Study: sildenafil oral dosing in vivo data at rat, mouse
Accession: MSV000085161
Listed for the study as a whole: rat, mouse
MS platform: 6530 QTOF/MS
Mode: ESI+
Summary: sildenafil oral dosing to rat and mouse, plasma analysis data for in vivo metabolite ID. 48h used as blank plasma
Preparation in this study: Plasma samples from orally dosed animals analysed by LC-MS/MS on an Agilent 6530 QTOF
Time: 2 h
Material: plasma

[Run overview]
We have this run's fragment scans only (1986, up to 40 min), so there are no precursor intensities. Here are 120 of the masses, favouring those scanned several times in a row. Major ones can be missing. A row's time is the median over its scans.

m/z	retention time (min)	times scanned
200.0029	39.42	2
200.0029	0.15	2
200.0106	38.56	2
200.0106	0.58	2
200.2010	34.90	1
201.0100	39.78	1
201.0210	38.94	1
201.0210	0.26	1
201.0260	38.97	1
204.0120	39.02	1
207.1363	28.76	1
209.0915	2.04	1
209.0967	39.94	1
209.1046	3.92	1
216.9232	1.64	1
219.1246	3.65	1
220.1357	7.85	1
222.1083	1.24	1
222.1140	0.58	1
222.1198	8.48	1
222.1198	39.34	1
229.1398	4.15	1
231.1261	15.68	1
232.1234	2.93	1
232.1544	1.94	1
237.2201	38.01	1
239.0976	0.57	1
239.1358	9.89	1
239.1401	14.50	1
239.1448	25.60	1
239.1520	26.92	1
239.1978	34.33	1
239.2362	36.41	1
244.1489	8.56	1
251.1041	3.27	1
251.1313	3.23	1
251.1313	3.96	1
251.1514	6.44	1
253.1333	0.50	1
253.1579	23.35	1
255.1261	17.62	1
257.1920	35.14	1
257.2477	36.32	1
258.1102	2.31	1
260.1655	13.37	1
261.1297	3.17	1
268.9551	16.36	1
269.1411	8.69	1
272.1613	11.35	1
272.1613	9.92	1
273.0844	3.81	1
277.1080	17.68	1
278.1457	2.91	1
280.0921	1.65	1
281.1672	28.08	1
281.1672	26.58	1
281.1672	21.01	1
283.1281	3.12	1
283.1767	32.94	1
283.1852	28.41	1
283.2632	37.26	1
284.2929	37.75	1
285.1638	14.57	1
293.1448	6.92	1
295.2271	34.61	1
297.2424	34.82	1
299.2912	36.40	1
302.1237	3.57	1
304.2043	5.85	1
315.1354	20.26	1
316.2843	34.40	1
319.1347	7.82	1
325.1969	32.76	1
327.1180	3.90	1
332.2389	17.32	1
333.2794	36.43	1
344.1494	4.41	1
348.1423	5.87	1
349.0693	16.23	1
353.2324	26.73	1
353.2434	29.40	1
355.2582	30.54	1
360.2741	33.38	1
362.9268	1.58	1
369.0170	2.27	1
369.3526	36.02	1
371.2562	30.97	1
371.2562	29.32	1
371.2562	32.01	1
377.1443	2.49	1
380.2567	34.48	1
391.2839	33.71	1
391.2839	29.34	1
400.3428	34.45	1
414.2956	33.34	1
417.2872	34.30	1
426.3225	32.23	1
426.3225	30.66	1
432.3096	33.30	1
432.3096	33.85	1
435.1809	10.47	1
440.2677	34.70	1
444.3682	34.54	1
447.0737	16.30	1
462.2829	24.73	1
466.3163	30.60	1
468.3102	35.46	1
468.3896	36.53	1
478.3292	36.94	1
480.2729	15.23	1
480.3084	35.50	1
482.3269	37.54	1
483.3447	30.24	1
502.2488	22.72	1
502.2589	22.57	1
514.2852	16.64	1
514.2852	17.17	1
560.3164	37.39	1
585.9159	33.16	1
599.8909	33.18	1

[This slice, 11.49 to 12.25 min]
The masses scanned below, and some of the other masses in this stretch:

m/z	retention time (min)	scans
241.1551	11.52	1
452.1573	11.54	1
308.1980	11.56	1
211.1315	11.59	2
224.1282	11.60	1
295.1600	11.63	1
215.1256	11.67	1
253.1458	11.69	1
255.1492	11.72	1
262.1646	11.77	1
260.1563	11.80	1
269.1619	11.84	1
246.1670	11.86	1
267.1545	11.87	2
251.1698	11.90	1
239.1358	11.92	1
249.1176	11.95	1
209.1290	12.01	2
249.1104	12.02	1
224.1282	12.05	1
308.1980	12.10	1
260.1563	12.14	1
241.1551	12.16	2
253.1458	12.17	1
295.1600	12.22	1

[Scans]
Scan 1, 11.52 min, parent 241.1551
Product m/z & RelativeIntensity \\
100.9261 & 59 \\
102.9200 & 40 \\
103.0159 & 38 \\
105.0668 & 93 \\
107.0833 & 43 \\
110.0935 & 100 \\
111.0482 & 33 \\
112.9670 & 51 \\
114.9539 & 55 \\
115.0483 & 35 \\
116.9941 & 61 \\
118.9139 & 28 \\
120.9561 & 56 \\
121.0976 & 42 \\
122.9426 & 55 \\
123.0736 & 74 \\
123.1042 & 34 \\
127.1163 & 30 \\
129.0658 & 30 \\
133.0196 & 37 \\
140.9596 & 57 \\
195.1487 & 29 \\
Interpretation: Tentative composition C12H21N2O3+. A better scan would help confirm this. Some main peaks are unassigned, so the spectrum may be mixed.

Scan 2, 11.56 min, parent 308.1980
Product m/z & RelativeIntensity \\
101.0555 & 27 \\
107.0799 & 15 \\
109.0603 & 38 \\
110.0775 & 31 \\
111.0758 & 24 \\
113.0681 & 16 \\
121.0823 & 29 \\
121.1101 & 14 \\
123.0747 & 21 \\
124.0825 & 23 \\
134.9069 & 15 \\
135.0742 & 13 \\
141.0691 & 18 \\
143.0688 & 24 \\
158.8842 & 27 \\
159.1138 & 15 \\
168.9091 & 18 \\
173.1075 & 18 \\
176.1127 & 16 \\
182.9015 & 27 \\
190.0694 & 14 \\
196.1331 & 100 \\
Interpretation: Fragments with one fitting formula: 173.1075 C11H13N2+.

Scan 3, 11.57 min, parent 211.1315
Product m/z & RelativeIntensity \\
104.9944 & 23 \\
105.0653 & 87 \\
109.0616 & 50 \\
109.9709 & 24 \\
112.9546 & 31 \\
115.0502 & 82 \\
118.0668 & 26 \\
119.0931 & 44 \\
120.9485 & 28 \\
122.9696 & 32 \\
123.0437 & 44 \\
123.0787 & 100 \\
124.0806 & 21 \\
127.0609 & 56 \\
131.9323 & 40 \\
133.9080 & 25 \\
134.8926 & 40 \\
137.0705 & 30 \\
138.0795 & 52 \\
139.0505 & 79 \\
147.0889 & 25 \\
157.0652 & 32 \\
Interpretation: Fragments with one fitting formula: 139.0505 C6H7N2O2+, 123.0437 C7H7O2+.

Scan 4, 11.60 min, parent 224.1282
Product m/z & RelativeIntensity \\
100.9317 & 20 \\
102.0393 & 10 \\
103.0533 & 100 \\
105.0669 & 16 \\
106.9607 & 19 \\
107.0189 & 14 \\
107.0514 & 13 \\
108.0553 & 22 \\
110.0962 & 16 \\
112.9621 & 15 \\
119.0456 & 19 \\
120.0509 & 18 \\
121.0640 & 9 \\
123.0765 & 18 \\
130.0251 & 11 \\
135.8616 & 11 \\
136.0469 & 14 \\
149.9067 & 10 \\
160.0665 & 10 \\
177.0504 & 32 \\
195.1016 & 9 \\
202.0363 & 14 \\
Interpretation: Tentative composition C12H18NO3+. Some main peaks are unassigned, so the spectrum may be mixed.

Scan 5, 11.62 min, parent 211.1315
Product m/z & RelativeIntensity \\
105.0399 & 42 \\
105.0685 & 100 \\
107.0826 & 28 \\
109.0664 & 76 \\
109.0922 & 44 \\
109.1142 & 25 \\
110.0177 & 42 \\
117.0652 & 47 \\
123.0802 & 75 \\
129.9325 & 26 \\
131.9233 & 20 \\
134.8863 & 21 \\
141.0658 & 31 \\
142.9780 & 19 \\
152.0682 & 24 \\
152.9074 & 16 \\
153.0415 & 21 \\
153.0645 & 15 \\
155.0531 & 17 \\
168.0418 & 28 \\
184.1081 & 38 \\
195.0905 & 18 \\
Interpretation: Fragments with one fitting formula: 141.0658 C6H9N2O2+.

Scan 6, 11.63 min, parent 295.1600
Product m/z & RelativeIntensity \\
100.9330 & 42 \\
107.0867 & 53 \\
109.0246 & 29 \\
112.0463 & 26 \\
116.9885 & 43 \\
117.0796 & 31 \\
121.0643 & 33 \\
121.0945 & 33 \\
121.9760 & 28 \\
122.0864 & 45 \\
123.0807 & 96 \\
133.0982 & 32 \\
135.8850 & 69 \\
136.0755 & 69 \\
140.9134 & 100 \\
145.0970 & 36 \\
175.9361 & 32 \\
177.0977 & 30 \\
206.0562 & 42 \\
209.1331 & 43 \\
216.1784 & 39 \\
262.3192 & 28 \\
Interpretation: Fragments with one fitting formula: 145.0970 C6H13N2O2+, 136.0755 C8H10NO+. Often a marker: 136.0755 (tyrosine immonium); isomers are possible.

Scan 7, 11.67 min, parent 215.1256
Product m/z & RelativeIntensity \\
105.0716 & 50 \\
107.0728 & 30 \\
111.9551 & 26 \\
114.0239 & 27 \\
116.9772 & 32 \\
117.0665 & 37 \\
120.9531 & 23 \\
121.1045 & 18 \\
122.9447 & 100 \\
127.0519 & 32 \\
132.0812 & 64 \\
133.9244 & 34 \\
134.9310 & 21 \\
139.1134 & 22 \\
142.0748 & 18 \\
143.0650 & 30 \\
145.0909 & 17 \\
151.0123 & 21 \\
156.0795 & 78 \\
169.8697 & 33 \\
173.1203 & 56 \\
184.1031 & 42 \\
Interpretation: Fragments with one fitting formula: 132.0812 C9H10N+.

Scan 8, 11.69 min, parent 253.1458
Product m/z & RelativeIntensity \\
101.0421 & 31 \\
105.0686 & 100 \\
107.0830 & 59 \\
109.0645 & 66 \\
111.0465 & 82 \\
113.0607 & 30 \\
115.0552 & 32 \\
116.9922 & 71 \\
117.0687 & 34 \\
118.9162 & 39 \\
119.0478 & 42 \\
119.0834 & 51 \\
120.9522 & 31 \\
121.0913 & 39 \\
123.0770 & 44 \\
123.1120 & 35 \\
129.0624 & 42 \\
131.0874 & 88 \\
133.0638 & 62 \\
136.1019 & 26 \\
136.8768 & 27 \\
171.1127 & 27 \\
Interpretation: No annotation.

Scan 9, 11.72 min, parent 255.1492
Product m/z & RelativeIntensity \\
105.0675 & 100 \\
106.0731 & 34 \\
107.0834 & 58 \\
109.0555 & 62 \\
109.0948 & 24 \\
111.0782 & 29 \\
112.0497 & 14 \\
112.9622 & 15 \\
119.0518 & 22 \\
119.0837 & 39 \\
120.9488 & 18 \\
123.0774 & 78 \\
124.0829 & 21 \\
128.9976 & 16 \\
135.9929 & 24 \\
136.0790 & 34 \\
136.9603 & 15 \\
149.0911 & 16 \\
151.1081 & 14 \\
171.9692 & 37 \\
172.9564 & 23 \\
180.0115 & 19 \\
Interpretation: Fragments with one fitting formula: 151.1081 C5H15N2O3+.

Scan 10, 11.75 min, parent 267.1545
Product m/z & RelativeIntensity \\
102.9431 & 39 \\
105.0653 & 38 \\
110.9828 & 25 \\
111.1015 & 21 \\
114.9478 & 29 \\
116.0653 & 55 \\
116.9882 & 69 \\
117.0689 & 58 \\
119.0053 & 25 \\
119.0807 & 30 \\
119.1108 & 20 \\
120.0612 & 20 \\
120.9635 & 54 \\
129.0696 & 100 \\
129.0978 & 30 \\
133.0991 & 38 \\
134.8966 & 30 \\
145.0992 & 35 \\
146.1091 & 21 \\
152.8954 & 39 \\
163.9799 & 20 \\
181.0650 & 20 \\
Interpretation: No confident match or formula.

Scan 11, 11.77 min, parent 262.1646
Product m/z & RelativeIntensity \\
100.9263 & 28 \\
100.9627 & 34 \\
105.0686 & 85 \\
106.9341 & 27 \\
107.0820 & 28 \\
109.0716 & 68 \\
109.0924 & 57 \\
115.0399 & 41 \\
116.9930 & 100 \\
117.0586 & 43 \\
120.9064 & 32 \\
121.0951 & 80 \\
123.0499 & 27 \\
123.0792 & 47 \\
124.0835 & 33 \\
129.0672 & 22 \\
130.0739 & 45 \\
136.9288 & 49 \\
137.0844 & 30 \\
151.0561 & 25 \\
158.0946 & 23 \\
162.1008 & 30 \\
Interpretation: Tentative composition C12H24NO5+. This ion alone may not settle the call. Some main peaks are unassigned, so the spectrum may be mixed.

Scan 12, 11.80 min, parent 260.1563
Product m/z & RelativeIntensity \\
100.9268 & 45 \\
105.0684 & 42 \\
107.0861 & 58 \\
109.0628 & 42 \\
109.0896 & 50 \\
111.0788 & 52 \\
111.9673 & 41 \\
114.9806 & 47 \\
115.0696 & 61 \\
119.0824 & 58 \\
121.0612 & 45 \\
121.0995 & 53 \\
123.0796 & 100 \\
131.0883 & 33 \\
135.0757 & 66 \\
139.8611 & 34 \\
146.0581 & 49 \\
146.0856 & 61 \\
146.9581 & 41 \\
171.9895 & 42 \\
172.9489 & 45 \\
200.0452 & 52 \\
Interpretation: Unknown.

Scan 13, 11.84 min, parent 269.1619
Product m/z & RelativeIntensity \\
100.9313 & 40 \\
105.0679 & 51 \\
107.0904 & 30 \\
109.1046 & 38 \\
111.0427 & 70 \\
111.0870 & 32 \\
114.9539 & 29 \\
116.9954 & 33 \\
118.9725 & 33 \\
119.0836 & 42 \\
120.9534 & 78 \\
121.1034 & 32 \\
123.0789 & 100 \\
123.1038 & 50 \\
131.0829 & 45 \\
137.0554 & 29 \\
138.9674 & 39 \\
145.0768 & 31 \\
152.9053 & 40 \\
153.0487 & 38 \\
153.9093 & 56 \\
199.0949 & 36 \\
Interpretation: Losses from the precursor: C6H10O4 to 123.1038.

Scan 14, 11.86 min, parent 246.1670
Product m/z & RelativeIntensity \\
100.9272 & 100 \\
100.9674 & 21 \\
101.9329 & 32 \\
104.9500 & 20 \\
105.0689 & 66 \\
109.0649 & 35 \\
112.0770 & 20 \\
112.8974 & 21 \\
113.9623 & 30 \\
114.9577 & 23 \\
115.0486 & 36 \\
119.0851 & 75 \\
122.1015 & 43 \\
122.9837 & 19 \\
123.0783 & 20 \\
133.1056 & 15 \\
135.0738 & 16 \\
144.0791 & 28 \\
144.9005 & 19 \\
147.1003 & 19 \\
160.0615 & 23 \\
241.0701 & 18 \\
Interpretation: No annotation.

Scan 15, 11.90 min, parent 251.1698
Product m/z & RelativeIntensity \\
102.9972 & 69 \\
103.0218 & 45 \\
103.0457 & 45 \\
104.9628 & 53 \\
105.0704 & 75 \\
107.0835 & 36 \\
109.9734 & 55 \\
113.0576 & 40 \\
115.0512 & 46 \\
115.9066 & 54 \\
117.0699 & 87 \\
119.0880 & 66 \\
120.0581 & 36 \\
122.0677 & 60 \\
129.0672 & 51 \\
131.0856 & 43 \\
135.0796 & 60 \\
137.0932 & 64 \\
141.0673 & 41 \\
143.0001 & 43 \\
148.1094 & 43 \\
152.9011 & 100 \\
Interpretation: Unassigned.

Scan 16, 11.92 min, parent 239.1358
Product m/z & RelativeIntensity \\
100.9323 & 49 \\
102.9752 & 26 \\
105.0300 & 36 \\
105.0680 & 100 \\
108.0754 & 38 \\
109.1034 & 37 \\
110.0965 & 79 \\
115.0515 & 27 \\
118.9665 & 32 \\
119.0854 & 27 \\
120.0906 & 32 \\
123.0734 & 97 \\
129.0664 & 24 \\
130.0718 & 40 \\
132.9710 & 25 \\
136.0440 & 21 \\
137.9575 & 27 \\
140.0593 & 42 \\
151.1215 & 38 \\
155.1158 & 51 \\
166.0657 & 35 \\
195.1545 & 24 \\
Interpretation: Fragments with one fitting formula: 129.0664 C5H9N2O2+, 110.0965 C7H12N+.

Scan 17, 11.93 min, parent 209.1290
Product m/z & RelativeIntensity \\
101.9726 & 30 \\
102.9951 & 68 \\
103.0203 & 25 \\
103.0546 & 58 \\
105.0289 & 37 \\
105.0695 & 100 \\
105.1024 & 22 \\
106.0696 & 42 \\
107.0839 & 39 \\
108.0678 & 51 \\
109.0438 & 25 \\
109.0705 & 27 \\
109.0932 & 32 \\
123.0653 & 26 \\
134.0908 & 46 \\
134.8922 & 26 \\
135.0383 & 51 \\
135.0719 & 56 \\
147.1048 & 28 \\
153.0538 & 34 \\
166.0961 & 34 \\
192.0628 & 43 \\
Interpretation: The ion at 105.0695 would be the monomer if this is a proton-bound dimer. Fragments with one fitting formula: 105.0695 C8H9+, 103.0546 C8H7+.

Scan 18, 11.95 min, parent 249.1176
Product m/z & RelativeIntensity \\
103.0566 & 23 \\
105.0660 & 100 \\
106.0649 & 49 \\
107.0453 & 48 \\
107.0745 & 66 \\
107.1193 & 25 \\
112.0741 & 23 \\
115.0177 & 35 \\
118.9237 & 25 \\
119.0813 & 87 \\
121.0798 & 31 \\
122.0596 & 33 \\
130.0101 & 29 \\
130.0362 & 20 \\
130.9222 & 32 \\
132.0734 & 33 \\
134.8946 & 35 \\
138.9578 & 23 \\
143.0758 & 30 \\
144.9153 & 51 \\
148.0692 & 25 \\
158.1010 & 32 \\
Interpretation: Fragments with one fitting formula: 119.0813 C4H11N2O2+, 106.0649 C7H8N+, 105.0660 C3H9N2O2+.

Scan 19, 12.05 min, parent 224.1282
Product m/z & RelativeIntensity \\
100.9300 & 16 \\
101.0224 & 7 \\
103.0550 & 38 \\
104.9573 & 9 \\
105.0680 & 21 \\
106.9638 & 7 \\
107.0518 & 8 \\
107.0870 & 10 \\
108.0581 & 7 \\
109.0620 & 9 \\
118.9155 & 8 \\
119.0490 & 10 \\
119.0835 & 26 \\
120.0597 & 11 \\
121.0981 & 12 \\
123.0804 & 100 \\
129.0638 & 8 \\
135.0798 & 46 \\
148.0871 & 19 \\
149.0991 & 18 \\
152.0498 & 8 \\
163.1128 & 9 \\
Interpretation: The ion is C12H18NO3+.
Fragment ions: 103.0550 C8H7+ | 119.0490 C8H7O+ | 135.0798 C9H11O+ | 163.1128 C11H15O+

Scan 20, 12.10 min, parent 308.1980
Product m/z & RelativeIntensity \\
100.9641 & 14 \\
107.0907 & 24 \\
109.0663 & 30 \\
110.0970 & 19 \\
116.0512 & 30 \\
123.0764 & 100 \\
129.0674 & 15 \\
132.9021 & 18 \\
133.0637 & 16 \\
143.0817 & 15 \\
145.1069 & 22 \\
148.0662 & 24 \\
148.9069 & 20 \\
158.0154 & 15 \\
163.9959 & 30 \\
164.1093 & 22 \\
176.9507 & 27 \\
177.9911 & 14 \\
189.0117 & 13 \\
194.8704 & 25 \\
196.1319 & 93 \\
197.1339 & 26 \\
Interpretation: Fragments with one fitting formula: 143.0817 C6H11N2O2+, 110.0970 C7H12N+.

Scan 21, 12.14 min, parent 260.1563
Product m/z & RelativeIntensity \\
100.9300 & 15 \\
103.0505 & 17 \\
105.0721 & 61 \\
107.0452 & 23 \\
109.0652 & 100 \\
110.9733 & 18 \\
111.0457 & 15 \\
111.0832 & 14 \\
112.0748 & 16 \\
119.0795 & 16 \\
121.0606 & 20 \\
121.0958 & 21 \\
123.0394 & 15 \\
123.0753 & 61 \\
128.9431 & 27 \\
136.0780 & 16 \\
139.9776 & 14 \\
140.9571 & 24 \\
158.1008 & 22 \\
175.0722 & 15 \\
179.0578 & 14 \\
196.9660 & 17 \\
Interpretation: Not annotated.

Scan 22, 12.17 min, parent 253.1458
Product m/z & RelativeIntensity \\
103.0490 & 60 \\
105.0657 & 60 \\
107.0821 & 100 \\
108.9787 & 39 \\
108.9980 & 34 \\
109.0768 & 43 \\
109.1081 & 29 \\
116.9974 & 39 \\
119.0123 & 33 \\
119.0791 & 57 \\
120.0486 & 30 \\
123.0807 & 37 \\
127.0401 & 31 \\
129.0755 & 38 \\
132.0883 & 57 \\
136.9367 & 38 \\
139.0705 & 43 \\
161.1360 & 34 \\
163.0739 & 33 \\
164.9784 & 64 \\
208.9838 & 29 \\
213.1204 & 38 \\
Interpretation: Unassigned.

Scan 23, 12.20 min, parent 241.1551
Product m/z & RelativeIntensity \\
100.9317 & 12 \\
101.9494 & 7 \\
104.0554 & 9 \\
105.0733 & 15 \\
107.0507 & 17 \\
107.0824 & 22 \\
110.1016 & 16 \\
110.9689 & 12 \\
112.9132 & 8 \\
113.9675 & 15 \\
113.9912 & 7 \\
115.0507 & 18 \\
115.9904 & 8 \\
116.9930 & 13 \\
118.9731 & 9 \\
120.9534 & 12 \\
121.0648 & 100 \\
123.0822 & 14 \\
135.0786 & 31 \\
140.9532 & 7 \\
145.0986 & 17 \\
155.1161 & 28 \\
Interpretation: Tentative composition C12H21N2O3+. A better scan would help confirm this. Some main peaks are unassigned, so the spectrum may be mixed.

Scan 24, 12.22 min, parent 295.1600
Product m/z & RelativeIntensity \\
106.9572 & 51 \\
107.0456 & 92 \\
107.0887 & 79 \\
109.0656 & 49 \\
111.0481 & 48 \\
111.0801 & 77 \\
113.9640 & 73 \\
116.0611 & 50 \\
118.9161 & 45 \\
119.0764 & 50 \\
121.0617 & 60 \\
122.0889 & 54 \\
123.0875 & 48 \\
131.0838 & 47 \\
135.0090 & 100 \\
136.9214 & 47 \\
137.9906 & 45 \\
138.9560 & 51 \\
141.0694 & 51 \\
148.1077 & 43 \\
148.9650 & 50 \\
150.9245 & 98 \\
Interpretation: Unknown.

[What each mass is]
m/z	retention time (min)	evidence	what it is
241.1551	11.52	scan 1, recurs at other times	tentatively C12H21N2O3+ (the spectrum may be mixed) (perhaps background, or a peak's tail)
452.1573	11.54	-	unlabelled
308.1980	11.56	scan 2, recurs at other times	unlabelled (perhaps background, or a peak's tail)
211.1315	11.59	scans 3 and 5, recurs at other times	unlabelled (perhaps background, or a peak's tail)
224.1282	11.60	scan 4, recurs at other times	tentatively C12H18NO3+ (the spectrum may be mixed) (perhaps background, or a peak's tail)
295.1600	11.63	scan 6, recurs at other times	unlabelled (perhaps background, or a peak's tail)
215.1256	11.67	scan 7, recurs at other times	unlabelled (perhaps background, or a peak's tail)
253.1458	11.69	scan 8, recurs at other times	unlabelled (perhaps background, or a peak's tail)
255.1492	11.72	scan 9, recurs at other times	unlabelled (perhaps background, or a peak's tail)
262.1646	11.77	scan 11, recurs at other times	tentatively C12H24NO5+ (the spectrum may be mixed) (perhaps background, or a peak's tail)
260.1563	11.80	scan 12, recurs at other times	unlabelled (perhaps background, or a peak's tail)
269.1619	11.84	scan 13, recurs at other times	unlabelled (perhaps background, or a peak's tail)
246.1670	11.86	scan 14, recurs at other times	unlabelled (perhaps background, or a peak's tail)
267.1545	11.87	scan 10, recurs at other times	unlabelled (perhaps background, or a peak's tail)
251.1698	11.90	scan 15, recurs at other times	unlabelled (perhaps background, or a peak's tail)
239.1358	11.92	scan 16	unlabelled
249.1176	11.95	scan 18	unlabelled
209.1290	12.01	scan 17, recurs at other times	unlabelled (perhaps background, or a peak's tail)
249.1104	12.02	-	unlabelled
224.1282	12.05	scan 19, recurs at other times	C12H18NO3+ (perhaps background, or a peak's tail)
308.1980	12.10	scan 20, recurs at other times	unlabelled (perhaps background, or a peak's tail)
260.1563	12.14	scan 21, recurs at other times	unlabelled (perhaps background, or a peak's tail)
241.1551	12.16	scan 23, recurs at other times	tentatively C12H21N2O3+ (the spectrum may be mixed) (perhaps background, or a peak's tail)
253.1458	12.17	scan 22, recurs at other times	unlabelled (perhaps background, or a peak's tail)
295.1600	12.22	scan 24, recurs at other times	unlabelled (perhaps background, or a peak's tail)